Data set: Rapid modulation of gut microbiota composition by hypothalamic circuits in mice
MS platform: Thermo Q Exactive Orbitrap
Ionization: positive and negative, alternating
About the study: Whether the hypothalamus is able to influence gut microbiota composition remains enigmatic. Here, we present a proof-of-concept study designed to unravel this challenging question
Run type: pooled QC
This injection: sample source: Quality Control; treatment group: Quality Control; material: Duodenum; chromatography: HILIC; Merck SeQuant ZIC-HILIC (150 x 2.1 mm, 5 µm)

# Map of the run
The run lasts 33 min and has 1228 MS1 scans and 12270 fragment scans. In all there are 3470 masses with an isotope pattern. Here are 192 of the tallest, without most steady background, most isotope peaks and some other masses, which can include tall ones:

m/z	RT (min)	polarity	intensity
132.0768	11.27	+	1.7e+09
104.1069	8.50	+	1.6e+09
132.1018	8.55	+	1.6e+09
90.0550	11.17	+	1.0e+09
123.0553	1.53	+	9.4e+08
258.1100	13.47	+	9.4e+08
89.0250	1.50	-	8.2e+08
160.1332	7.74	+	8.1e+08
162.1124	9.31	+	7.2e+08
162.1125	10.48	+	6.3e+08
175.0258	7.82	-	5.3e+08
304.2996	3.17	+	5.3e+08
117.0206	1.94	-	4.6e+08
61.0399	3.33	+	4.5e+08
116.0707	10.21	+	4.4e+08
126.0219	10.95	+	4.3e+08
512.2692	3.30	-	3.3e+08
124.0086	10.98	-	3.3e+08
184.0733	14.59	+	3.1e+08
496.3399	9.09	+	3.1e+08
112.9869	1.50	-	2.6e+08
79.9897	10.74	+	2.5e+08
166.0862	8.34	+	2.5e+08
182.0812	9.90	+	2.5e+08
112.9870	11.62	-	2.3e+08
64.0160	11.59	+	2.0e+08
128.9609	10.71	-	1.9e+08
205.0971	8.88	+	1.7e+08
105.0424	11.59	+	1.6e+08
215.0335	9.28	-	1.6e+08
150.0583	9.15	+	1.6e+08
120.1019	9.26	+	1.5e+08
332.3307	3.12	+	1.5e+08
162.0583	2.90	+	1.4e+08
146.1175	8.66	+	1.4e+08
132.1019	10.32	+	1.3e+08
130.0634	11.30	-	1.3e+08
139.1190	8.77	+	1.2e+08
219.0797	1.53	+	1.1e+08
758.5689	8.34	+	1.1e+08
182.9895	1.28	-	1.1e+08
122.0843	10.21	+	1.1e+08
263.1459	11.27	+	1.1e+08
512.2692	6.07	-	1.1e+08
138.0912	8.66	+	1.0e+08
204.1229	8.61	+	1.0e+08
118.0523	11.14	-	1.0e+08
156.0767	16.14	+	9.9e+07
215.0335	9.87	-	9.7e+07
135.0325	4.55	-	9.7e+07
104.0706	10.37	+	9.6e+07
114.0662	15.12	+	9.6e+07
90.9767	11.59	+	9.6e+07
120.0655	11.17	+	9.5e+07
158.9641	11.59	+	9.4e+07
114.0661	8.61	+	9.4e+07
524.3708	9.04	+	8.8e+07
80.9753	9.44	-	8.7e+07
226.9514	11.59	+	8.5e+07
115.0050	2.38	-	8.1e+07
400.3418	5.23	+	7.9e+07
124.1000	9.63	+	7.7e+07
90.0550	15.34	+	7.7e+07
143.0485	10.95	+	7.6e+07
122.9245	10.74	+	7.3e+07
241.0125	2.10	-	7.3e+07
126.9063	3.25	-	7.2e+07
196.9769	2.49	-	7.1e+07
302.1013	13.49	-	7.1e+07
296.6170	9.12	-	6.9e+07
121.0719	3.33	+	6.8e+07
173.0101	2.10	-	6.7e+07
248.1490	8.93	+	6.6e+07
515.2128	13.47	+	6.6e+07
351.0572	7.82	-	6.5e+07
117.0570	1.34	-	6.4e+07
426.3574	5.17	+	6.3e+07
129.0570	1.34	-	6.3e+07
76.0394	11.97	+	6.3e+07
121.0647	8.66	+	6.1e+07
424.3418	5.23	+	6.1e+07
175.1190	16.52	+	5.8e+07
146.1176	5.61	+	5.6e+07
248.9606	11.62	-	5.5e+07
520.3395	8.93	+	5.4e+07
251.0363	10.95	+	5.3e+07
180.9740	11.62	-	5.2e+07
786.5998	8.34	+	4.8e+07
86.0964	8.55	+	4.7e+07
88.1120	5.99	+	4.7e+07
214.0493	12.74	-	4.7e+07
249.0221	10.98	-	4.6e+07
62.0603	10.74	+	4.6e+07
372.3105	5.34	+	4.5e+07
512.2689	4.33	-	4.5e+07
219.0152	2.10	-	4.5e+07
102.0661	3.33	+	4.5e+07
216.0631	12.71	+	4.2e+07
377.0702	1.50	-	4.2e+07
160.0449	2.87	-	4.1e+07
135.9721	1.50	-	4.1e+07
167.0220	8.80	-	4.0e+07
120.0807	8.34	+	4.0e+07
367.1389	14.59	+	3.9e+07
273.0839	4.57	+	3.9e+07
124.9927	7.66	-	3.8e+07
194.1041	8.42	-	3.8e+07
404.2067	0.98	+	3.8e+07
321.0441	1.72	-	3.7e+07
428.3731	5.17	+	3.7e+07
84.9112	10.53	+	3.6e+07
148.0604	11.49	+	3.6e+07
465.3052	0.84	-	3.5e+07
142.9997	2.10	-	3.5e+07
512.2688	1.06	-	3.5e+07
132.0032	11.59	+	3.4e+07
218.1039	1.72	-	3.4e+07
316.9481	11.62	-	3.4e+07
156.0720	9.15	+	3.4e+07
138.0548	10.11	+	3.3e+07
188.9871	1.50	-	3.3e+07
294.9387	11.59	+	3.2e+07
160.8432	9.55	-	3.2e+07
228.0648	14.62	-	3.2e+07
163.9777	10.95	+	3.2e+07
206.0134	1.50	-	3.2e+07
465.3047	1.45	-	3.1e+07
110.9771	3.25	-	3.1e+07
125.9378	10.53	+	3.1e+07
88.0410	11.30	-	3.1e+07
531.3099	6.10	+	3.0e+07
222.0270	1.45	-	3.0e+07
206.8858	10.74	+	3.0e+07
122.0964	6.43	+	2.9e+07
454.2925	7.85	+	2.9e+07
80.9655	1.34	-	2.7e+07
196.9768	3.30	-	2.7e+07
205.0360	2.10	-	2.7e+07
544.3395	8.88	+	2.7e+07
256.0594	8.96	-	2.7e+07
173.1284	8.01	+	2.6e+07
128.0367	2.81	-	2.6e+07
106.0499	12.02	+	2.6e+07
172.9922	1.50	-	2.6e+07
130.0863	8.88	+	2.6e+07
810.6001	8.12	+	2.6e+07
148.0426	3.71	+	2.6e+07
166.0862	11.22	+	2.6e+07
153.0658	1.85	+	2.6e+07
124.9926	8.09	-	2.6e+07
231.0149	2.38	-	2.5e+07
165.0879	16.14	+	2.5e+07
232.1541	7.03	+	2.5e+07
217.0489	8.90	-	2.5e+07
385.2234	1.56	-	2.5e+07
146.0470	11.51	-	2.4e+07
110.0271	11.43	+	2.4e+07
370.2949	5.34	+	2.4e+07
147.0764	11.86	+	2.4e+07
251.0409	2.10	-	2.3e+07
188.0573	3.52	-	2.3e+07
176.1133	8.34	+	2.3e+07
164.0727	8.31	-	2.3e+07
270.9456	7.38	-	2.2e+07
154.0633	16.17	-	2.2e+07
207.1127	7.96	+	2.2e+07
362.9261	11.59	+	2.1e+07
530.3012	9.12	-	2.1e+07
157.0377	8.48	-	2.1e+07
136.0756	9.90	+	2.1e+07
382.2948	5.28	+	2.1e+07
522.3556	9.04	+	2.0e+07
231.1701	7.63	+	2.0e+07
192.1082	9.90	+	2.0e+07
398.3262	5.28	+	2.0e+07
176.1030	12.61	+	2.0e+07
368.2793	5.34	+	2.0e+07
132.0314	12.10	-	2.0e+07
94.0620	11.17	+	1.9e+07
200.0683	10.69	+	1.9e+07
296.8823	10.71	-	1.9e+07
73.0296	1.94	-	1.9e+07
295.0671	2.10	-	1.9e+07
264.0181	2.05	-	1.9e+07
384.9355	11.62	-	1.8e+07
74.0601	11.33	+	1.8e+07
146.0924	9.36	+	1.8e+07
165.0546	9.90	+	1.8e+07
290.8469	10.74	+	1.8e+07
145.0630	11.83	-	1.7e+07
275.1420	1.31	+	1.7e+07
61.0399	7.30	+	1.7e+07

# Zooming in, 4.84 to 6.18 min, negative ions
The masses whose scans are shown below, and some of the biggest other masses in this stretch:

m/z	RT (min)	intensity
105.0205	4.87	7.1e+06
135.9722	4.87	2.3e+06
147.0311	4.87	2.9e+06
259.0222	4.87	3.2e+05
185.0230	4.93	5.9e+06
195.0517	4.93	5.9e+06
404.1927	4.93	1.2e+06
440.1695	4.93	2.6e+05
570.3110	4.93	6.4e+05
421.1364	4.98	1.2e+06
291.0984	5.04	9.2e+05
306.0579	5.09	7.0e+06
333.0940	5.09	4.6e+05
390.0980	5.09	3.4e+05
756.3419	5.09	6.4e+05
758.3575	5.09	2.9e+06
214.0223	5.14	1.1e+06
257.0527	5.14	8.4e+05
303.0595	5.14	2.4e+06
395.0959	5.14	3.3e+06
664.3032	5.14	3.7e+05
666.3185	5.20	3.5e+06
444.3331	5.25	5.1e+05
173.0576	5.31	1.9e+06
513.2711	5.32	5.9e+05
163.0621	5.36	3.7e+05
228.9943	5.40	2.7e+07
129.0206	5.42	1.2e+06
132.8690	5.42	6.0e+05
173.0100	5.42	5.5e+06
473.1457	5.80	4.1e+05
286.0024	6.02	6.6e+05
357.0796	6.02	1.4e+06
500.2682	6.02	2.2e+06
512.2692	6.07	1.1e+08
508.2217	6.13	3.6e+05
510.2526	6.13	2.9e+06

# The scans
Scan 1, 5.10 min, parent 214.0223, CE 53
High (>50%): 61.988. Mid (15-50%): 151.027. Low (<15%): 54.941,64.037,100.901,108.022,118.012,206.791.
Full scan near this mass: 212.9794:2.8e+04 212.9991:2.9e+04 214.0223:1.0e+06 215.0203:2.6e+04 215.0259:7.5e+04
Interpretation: No formula scored well. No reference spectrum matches.

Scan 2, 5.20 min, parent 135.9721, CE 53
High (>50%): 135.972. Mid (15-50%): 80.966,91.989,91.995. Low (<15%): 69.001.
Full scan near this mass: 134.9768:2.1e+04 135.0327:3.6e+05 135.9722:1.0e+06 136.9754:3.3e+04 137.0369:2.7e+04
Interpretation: Reads as inorganic or metal-containing ion. A better scan would help confirm this. Estimated probability 0.78.

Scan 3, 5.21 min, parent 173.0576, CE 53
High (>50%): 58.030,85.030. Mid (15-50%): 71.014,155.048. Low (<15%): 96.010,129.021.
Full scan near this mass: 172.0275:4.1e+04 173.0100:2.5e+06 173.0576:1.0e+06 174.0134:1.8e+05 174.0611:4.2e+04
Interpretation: Best ion formula, uncertain: C6H9N2O4-. Estimated probability 0.78. The spectrum may be mixed.
Fragment ions: 58.030 = C2H4NO-; 71.014 = C3H3O2-; 85.030 = C4H5O2-; 96.010 = C4H2NO2-

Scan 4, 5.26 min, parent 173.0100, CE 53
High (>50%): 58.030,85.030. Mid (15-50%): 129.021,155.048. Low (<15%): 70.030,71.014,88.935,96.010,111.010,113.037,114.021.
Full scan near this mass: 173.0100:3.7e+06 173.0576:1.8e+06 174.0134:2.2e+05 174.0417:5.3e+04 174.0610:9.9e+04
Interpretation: C6H5O6-; most likely C6H6O6 as [M-H]-. No structure assigned. Much of the strong signal is not assigned to this ion.

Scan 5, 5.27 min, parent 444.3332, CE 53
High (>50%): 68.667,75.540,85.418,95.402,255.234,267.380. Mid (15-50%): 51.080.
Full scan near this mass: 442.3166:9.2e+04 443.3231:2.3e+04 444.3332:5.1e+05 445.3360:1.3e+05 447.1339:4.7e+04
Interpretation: Best ion formula, uncertain: C24H46NO6-. A better scan would help confirm this. Much of the strong signal is not assigned to this ion.

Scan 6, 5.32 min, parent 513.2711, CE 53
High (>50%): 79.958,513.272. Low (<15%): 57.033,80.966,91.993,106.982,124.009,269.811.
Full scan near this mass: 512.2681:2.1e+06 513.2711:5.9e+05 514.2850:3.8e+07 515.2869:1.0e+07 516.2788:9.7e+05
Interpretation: C26H42NO7S-; most likely C26H43NO7S as [M-H]-. No structure assigned. Estimated probability 0.89. Class: Steroids and steroid derivatives. The selected precursor is its M+1 isotope peak.

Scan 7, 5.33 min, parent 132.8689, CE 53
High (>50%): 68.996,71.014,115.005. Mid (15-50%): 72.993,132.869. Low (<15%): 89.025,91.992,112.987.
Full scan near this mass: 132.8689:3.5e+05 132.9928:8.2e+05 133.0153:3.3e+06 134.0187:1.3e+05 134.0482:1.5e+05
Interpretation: No formula scored well. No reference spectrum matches. The spectrum may be mixed.

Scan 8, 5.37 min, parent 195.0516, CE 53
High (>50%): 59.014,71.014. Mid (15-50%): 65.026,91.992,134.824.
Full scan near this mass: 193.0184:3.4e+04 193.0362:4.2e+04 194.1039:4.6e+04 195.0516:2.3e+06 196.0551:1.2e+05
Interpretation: Best ion formula, uncertain: C6H11O7-. A better scan would help confirm this. Estimated probability 0.80.
Fragment ions: 59.014 = C2H3O2-; 71.014 = C3H3O2-

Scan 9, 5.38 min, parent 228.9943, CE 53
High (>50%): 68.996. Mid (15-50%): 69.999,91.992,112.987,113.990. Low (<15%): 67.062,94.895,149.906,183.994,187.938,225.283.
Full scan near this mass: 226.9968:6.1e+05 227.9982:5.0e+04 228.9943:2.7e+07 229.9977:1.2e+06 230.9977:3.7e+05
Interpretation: The ion is C4H3F6O4-. Estimated probability 0.97. Class: Organooxygen compounds. A better scan would help confirm this.
Fragment ions: 68.996 = CF3-

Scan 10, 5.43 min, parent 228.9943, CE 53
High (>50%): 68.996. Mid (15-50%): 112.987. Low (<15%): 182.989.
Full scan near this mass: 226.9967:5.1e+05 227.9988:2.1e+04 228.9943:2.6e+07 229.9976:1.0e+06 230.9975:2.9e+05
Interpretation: Best ion formula, uncertain: C4H3F6O4-. Estimated probability 0.84.
Fragment ions: 68.996 = CF3-; 182.989 = C3HF6O2-

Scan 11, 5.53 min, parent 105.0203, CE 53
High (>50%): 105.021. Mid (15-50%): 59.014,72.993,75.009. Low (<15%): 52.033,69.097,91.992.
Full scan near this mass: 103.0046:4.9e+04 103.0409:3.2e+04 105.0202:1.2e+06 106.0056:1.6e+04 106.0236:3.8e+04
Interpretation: Precursor loses CH2O to 75.009, CH4O to 72.993, CH2O2 to 59.014. Fragments with one fitting formula: 75.009 C2H3O3-, 72.993 C2HO3-, 59.014 C2H3O2-. No formula scored well. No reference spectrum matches.

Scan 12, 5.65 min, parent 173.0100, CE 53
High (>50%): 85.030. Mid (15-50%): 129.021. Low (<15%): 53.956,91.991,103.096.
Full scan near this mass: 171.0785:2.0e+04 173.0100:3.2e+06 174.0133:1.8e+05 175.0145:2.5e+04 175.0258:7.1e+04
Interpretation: Best ion formula, uncertain: C6H5O6-. Estimated probability 0.54.
Possible structures for C6H6O6 [M-H]- (probability): 14% Aconitic acid, O=C(O)C=C(CC(=O)O)C(=O)O; 86% not listed
Fragment ions: 85.030 = C4H5O2-

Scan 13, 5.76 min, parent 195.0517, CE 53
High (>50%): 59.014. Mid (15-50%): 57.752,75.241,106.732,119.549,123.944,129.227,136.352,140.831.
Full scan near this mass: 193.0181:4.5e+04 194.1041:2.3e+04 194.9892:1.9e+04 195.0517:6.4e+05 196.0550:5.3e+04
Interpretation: Best ion formula, uncertain: C6H11O7-. A better scan would help confirm this. Much of the strong signal is not assigned to this ion.

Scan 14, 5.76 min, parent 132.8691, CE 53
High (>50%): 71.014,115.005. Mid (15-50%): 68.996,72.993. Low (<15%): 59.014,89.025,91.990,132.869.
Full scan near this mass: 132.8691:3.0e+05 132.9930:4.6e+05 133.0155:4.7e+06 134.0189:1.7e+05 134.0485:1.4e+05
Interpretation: No formula scored well. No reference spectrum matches. The spectrum may be mixed.

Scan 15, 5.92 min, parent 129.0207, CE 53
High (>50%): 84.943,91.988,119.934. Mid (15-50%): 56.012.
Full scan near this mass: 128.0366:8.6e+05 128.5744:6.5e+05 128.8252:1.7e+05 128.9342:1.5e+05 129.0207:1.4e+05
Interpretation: Reads as inorganic or metal-containing ion. Estimated probability 0.65. The spectrum may be mixed.

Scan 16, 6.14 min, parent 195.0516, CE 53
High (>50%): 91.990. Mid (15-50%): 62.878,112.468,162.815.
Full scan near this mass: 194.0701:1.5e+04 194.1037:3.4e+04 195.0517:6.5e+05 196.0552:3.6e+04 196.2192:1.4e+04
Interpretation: Best ion formula, uncertain: C6H11O7-. A better scan would help confirm this. Estimated probability 0.79.

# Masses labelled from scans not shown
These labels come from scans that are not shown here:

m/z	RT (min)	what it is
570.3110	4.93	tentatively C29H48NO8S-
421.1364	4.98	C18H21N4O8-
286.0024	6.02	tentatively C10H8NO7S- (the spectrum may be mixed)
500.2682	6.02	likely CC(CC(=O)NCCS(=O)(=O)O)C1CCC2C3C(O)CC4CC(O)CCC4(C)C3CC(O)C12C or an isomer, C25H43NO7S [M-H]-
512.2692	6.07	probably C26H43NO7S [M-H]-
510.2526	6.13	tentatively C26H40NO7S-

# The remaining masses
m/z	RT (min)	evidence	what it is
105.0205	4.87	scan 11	unassigned
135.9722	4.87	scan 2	probably an inorganic or metal-containing ion
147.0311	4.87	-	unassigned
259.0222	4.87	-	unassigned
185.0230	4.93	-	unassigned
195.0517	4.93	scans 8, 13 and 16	tentatively C6H11O7-
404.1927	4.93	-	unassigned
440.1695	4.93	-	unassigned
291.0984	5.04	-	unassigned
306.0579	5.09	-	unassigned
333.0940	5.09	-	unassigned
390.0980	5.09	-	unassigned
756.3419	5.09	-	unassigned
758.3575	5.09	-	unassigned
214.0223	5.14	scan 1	unassigned
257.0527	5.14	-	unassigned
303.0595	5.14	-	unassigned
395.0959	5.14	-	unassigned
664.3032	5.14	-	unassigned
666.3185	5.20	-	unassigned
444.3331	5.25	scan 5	tentatively C24H46NO6- (the spectrum may be mixed)
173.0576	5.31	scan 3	tentatively C6H9N2O4- (the spectrum may be mixed)
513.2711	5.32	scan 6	perhaps an isotope peak of C26H42NO7S-
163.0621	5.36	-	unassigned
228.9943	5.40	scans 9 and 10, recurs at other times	probably C4H3F6O4- (perhaps background, or a peak's tail)
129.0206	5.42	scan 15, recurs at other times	probably an inorganic or metal-containing ion (perhaps background, or a peak's tail)
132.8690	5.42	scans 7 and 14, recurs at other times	unassigned (perhaps background, or a peak's tail)
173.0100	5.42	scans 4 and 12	probably C6H6O6 [M-H]- (the spectrum may be mixed)
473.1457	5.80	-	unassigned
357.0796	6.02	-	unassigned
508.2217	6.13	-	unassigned